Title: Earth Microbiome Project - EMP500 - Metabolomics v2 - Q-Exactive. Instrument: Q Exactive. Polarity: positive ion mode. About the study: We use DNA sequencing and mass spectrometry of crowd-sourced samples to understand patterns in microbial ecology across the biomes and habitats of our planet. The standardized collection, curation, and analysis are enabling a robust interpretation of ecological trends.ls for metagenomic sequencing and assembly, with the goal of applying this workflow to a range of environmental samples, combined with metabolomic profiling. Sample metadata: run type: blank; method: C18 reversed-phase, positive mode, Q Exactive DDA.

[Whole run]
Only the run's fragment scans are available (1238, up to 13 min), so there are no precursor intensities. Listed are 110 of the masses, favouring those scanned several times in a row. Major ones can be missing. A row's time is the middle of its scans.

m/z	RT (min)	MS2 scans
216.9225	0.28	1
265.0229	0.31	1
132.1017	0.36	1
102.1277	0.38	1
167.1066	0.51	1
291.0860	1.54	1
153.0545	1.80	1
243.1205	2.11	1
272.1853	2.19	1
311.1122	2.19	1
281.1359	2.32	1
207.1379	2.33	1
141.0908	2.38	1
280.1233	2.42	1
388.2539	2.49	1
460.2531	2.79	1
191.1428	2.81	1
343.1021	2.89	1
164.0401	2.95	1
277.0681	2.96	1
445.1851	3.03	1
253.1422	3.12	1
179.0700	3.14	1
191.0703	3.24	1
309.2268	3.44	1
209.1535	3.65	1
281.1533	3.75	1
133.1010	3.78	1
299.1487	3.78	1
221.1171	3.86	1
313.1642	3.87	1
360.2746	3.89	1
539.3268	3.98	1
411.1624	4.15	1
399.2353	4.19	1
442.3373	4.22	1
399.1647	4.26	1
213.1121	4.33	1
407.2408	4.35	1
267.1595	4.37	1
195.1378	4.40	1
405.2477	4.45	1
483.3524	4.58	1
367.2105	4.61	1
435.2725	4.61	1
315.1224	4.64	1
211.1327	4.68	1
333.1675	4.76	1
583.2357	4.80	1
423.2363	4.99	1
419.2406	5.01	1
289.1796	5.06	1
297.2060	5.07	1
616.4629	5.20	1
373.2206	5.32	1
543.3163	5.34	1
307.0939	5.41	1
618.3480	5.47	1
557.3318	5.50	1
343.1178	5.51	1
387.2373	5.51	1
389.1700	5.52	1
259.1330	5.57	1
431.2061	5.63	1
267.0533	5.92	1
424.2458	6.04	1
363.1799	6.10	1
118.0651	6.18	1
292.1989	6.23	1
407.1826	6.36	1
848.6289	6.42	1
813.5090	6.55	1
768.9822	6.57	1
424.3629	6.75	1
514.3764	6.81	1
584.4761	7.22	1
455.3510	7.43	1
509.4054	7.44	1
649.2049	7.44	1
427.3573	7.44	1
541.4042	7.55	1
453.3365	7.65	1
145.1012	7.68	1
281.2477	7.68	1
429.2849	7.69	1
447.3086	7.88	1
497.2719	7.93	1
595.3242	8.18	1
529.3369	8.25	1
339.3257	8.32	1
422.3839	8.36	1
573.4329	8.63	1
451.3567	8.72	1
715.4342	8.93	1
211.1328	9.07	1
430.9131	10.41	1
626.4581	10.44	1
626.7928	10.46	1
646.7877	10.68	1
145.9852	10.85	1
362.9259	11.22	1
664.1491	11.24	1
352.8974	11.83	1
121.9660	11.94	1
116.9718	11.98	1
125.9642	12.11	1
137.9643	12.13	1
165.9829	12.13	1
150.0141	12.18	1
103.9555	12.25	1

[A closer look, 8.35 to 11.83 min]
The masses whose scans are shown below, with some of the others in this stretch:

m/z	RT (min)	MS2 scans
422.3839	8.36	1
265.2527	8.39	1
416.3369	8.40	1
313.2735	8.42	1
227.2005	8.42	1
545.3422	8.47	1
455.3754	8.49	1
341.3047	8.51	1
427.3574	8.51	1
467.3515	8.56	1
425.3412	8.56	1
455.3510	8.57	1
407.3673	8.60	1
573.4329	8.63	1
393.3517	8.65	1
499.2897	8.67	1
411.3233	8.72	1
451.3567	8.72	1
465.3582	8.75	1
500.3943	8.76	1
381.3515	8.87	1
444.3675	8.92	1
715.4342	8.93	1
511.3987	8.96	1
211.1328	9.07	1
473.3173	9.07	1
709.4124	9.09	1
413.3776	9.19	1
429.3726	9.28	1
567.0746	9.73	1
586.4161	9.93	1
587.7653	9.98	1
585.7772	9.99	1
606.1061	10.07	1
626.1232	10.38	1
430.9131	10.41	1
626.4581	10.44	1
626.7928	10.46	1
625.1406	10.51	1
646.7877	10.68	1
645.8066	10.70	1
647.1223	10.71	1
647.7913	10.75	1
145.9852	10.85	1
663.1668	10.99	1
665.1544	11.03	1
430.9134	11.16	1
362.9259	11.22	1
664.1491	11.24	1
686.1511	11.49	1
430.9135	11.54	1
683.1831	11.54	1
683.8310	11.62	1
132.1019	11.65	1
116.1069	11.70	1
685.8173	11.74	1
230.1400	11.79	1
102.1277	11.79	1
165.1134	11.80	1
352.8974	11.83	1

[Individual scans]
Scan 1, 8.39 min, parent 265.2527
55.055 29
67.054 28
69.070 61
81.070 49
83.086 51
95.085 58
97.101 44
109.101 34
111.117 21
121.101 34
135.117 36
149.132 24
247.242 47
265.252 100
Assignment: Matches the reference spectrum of FA 18:1: C18H34O2, ion [M+H-H2O]+.
Annotated peaks: 265.252: precursor; 247.242: C18H31+ (H2O lost); 149.132: C11H17+; 135.117: C10H15+; 121.101: C9H13+; 111.117: C8H15+; 109.101: C8H13+; 97.101: C7H13+; 95.085: C7H11+; 83.086: C6H11+; 81.070: C6H9+; 69.070: C5H9+; 67.054: C5H7+; 55.055: C4H7+

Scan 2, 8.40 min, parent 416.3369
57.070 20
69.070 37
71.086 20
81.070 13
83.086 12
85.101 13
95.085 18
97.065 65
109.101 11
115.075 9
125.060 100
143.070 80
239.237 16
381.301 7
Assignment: Composition C23H46NO5+; not identified further. (p = 1.00). Class: Fatty Acyls.
Annotated peaks: 381.301: C23H41O4+ (H2O + NH3 lost); 239.237: C16H31O+; 143.070: C7H11O3+; 125.060: C7H9O2+; 115.075: C6H11O2+; 109.101: C8H13+; 97.065: C6H9O+; 95.085: C7H11+; 85.101: C6H13+; 83.086: C6H11+; 81.070: C6H9+; 71.086: C5H11+; 69.070: C5H9+; 57.070: C4H9+

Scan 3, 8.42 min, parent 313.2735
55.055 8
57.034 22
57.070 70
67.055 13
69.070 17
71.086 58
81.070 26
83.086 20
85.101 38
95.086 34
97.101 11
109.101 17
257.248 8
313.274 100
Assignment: Composition C19H37O3+; not identified further. (p = 1.00).
Annotated peaks: 313.274: precursor; 257.248: C16H33O2+ (C3H4O lost); 109.101: C8H13+; 97.101: C7H13+; 95.086: C7H11+; 85.101: C6H13+; 83.086: C6H11+; 81.070: C6H9+; 71.086: C5H11+; 69.070: C5H9+; 67.055: C5H7+; 57.070: C4H9+; 57.034: C3H5O+; 55.055: C4H7+

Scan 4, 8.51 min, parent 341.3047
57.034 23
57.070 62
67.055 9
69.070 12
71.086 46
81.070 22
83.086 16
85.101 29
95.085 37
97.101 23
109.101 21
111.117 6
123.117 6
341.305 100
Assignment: Composition C21H41O3+; not identified further. (p = 1.00). Class: Glycerolipids.
Annotated peaks: 341.305: precursor; 123.117: C9H15+; 111.117: C8H15+; 109.101: C8H13+; 97.101: C7H13+; 95.085: C7H11+; 85.101: C6H13+; 83.086: C6H11+; 81.070: C6H9+; 71.086: C5H11+; 69.070: C5H9+; 67.055: C5H7+; 57.070: C4H9+; 57.034: C3H5O+

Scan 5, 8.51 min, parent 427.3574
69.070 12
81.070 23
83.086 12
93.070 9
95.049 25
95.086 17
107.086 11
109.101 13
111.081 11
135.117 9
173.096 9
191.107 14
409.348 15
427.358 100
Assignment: Ion formula probably C29H47O2+. (p = 0.81).
Annotated peaks: 427.358: precursor; 409.348: C29H45O+ (H2O lost); 191.107: C12H15O2+; 173.096: C12H13O+; 135.117: C10H15+; 111.081: C7H11O+; 109.101: C8H13+; 107.086: C8H11+; 95.086: C7H11+; 95.049: C6H7O+; 93.070: C7H9+; 83.086: C6H11+; 81.070: C6H9+; 69.070: C5H9+

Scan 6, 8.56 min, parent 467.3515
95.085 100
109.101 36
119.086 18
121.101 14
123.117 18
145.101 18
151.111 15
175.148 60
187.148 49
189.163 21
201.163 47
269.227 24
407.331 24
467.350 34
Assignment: Level 3: related to the [M+H-H2O]+ ion of methyl betulonate, C=C(C)C1CCC2(C(=O)OC)CCC3(C)C(CCC4C5(C)CCC(=O)C(C)(C)C5CCC43C)C12, with +O (+15.9949 Da). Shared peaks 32, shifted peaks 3. Ion formula C31H47O3+. Probably an extra oxygen (hydroxylated or oxidized form); the site is not known. The link is tentative.
Annotated peaks: 467.350: precursor; 407.331: C29H43O+ (C2H4O2 lost); 201.163: C15H21+; 189.163: C14H21+; 187.148: C14H19+; 175.148: C13H19+; 151.111: C10H15O+; 145.101: C11H13+; 123.117: C9H15+; 121.101: C9H13+; 119.086: C9H11+; 109.101: C8H13+; 95.085: C7H11+

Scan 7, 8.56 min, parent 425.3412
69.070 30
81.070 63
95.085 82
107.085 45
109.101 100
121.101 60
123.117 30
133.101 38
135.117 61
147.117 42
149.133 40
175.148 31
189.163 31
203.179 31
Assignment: Composition C29H45O2+; not identified further. (p = 0.90). Class: Prenol lipids.
Annotated peaks: 203.179: C15H23+; 189.163: C14H21+; 175.148: C13H19+; 149.133: C11H17+; 147.117: C11H15+; 135.117: C10H15+; 133.101: C10H13+; 123.117: C9H15+; 121.101: C9H13+; 109.101: C8H13+; 107.085: C8H11+; 95.085: C7H11+; 81.070: C6H9+; 69.070: C5H9+

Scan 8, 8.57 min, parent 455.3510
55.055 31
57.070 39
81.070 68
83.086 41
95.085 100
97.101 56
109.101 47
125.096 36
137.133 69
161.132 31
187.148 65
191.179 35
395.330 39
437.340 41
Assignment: C30H47O3+; most likely C30H46O3 as [M+H]+. No structure assigned. (p = 0.78).
Annotated peaks: 437.340: C30H45O2+ (H2O lost); 395.330: C28H43O+ (C2H4O2 lost); 191.179: C14H23+; 187.148: C14H19+; 161.132: C12H17+; 137.133: C10H17+; 125.096: C8H13O+; 109.101: C8H13+; 97.101: C7H13+; 95.085: C7H11+; 83.086: C6H11+; 81.070: C6H9+; 57.070: C4H9+; 55.055: C4H7+

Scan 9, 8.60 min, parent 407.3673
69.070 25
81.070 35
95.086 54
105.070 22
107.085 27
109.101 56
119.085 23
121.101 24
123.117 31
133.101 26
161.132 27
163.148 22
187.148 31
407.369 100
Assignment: Composition C30H47+; not identified further. (p = 0.97).
Annotated peaks: 407.369: precursor; 187.148: C14H19+; 163.148: C12H19+; 161.132: C12H17+; 133.101: C10H13+; 123.117: C9H15+; 121.101: C9H13+; 119.085: C9H11+; 109.101: C8H13+; 107.085: C8H11+; 105.070: C8H9+; 95.086: C7H11+; 81.070: C6H9+; 69.070: C5H9+

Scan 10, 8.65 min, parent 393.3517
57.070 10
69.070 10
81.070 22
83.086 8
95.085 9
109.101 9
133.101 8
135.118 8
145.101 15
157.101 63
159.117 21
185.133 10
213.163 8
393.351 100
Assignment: Ion formula probably C29H45+. (p = 0.77).
Annotated peaks: 393.351: precursor; 213.163: C16H21+; 185.133: C14H17+; 159.117: C12H15+; 157.101: C12H13+; 145.101: C11H13+; 135.118: C10H15+; 133.101: C10H13+; 109.101: C8H13+; 95.085: C7H11+; 83.086: C6H11+; 81.070: C6H9+; 69.070: C5H9+; 57.070: C4H9+

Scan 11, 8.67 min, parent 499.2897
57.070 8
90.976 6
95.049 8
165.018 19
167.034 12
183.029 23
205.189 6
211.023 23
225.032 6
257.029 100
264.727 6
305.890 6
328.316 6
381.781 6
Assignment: Tentative formulas, best first: C26H43O9+ 0.71. The first would be C26H42O9 as [M+H]+. Assuming C26H43O9+: assigned ions: 257.029 C10H9O8+, 211.023 C9H7O6+, 183.029 C8H7O5+, 167.034 C8H7O4+, 165.018 C8H5O4+, 95.049 C6H7O+, 57.070 C4H9+. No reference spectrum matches.

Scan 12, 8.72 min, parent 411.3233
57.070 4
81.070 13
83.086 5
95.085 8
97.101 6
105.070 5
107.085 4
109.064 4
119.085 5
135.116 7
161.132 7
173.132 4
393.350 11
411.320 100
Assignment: By mass alone: 173.132 C13H17+, 161.132 C12H17+, 135.116 C10H15+, 119.085 C9H11+, 109.064 C7H9O+, 107.085 C8H11+, 105.070 C8H9+, 97.101 C7H13+, 95.085 C7H11+, 83.086 C6H11+, 81.070 C6H9+, 57.070 C4H9+. Formula: undetermined. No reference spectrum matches.

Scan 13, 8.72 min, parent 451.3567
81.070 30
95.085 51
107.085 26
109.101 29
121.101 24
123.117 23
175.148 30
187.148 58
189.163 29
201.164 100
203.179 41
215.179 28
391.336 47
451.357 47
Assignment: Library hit: methyl betulonate; C31H48O3; [M+H-H2O]+; C=C(C)C1CCC2(C(=O)OC)CCC3(C)C(CCC4C5(C)CCC(=O)C(C)(C)C5CCC43C)C12.
Annotated peaks: 451.357: precursor; 391.336: C29H43+ (C2H4O2 lost); 215.179: C16H23+; 203.179: C15H23+; 201.164: C15H21+; 189.163: C14H21+; 187.148: C14H19+; 175.148: C13H19+; 123.117: C9H15+; 121.101: C9H13+; 109.101: C8H13+; 107.085: C8H11+; 95.085: C7H11+; 81.070: C6H9+

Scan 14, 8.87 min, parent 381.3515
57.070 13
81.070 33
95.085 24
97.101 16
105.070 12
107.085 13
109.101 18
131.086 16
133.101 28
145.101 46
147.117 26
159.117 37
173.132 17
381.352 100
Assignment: Composition C28H45+; not identified further. (p = 0.97). Class: Steroids and steroid derivatives.
Annotated peaks: 381.352: precursor; 173.132: C13H17+; 159.117: C12H15+; 147.117: C11H15+; 145.101: C11H13+; 133.101: C10H13+; 131.086: C10H11+; 109.101: C8H13+; 107.085: C8H11+; 105.070: C8H9+; 97.101: C7H13+; 95.085: C7H11+; 81.070: C6H9+; 57.070: C4H9+

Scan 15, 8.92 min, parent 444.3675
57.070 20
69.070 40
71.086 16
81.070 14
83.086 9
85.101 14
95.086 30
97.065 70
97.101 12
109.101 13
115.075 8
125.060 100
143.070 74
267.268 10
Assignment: C25H50NO5+; most likely C25H46O5 as [M+NH4]+. No structure assigned. (p = 0.97). Class: Fatty Acyls.
Annotated peaks: 267.268: C18H35O+; 143.070: C7H11O3+; 125.060: C7H9O2+; 115.075: C6H11O2+; 109.101: C8H13+; 97.101: C7H13+; 97.065: C6H9O+; 95.086: C7H11+; 85.101: C6H13+; 83.086: C6H11+; 81.070: C6H9+; 71.086: C5H11+; 69.070: C5H9+; 57.070: C4H9+

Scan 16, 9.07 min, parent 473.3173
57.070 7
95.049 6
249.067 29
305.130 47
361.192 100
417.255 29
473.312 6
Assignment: C29H46O3P+; most likely C29H45O3P as [M+H]+. No structure assigned. (p = 0.92). Class: Benzene and substituted derivatives.
Candidates for C29H45O3P [M+H]+, with the chance of each: CC(C)(C)c1ccc(OP(C)(=O)Oc2ccc(C(C)(C)C)cc2C(C)(C)C)c(C(C)(C)C)c1: 0.25; bis(2,4-ditert-butylphenyl) methyl phosphite, COP(Oc1ccc(C(C)(C)C)cc1C(C)(C)C)Oc1ccc(C(C)(C)C)cc1C(C)(C)C: 0.14; Cc1cc(C(C)(C)C)c(OP(O)Oc2ccc(C(C)(C)C)cc2C(C)(C)C)c(C(C)(C)C)c1: 0.11; not listed: 0.50
Annotated peaks: 417.255: C25H38O3P+ (C4H8 lost); 361.192: C21H30O3P+; 305.130: C17H22O3P+; 249.067: C13H14O3P+; 57.070: C4H9+

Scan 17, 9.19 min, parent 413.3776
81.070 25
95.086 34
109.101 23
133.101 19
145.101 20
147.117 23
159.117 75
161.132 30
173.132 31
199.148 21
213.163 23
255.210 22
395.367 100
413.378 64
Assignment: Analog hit: 7alpha-Hydroxycholesterol | CC(C)CCCC(C)C1CCC2C3C(O)C=C4CC(O)CCC4(C)C3CCC12C | [M+H-H2O]+ | delta +28.0313 | +C2H4. (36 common, 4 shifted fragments) Ion formula C29H49O+.
Annotated peaks: 413.378: precursor; 395.367: C29H47+ (H2O lost); 255.210: C19H27+; 213.163: C16H21+; 199.148: C15H19+; 173.132: C13H17+; 161.132: C12H17+; 159.117: C12H15+; 147.117: C11H15+; 145.101: C11H13+; 133.101: C10H13+; 109.101: C8H13+; 95.086: C7H11+; 81.070: C6H9+

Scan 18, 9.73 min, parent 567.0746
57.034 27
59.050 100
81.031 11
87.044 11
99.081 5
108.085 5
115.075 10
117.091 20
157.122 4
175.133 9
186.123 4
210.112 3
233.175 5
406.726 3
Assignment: By mass alone: 117.091 C6H13O2+, 115.075 C6H11O2+, 99.081 C6H11O+, 87.044 C4H7O2+, 59.050 C3H7O+, 57.034 C3H5O+. Formula: undetermined. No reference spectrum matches.

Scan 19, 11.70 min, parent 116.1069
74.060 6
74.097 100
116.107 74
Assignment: Composition C6H14NO+; not identified further. (p = 1.00).
Annotated peaks: 116.107: precursor; 74.097: C4H12N+ (C2H2O lost); 74.060: C3H8NO+ (C3H6 lost)

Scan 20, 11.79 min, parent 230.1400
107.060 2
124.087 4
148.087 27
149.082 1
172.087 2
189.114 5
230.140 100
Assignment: Composition C12H16N5+; not identified further. (p = 1.00). Class: Diazines.
Annotated peaks: 230.140: precursor; 189.114: C10H13N4+ (C2H3N lost); 172.087: C10H10N3+ (C2H6N2 lost); 148.087: C8H10N3+ (C4H6N2 lost); 124.087: C6H10N3+; 107.060: C6H7N2+

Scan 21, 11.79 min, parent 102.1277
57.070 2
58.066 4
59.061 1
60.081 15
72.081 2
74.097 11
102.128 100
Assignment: Composition C6H16N+; not identified further. (p = 1.00). Class: Organonitrogen compounds.
Annotated peaks: 102.128: precursor; 74.097: C4H12N+ (C2H4 lost); 72.081: C4H10N+ (C2H6 lost); 60.081: C3H10N+ (C3H6 lost); 58.066: C3H8N+ (C3H8 lost); 57.070: C4H9+ (C2H7N lost)

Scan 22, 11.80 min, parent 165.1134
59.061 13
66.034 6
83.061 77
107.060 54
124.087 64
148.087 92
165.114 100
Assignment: Composition C8H13N4+; not identified further. (p = 1.00).
Annotated peaks: 165.114: precursor; 148.087: C8H10N3+ (NH3 lost); 124.087: C6H10N3+ (C2H3N lost); 107.060: C6H7N2+ (C2H6N2 lost); 83.061: C4H7N2+ (C4H6N2 lost); 66.034: C4H4N+ (C4H9N3 lost); 59.061: C2H7N2+

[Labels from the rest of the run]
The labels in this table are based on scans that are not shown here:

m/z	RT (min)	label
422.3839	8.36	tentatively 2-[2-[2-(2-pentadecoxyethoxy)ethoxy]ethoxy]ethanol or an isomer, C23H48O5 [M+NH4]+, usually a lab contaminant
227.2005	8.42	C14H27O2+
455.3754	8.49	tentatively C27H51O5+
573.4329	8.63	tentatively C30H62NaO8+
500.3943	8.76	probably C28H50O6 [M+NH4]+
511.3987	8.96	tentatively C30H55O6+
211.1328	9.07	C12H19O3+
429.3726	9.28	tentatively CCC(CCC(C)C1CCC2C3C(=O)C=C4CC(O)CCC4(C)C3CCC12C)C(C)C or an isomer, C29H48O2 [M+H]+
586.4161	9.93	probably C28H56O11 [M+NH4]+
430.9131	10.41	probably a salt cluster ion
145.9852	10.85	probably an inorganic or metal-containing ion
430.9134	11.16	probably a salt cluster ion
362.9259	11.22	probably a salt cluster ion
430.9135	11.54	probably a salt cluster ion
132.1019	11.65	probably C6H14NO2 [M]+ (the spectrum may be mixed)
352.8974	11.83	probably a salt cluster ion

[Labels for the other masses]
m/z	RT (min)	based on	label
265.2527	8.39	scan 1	putatively FA 18:1, C18H34O2 [M+H-H2O]+
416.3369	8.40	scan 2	C23H46NO5+
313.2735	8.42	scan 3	C19H37O3+
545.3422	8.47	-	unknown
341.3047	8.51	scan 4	C21H41O3+
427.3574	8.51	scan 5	tentatively C29H47O2+
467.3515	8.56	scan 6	C31H47O3+
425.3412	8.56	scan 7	C29H45O2+
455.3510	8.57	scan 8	probably C30H46O3 [M+H]+
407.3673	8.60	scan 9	C30H47+
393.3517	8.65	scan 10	tentatively C29H45+
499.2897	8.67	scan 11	unknown
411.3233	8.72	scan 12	unknown
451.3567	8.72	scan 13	putatively methyl betulonate, C31H48O3 [M+H-H2O]+
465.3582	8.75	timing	probably [M+H-H2O]+ of the molecule that gives 500.3943 (C28H50O6)
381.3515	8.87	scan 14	C28H45+
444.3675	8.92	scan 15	probably C25H46O5 [M+NH4]+
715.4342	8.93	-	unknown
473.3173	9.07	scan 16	probably C29H45O3P [M+H]+
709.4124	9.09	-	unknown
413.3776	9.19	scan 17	C29H49O+
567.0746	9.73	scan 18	unknown
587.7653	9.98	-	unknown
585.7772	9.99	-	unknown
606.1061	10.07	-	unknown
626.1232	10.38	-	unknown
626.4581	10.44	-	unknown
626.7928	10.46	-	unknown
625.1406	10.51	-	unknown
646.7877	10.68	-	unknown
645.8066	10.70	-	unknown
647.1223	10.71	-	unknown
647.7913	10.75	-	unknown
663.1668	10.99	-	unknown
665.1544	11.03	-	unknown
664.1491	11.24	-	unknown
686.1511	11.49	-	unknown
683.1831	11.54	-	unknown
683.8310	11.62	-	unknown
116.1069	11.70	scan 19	C6H14NO+
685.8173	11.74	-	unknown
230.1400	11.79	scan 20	C12H16N5+
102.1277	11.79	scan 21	C6H16N+
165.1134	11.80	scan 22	C8H13N4+

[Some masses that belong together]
- At 8.76 min, 2 masses probably come from one molecule, C28H50O6: 500.3943 [M+NH4]+ and 465.3582 [M+H-H2O]+.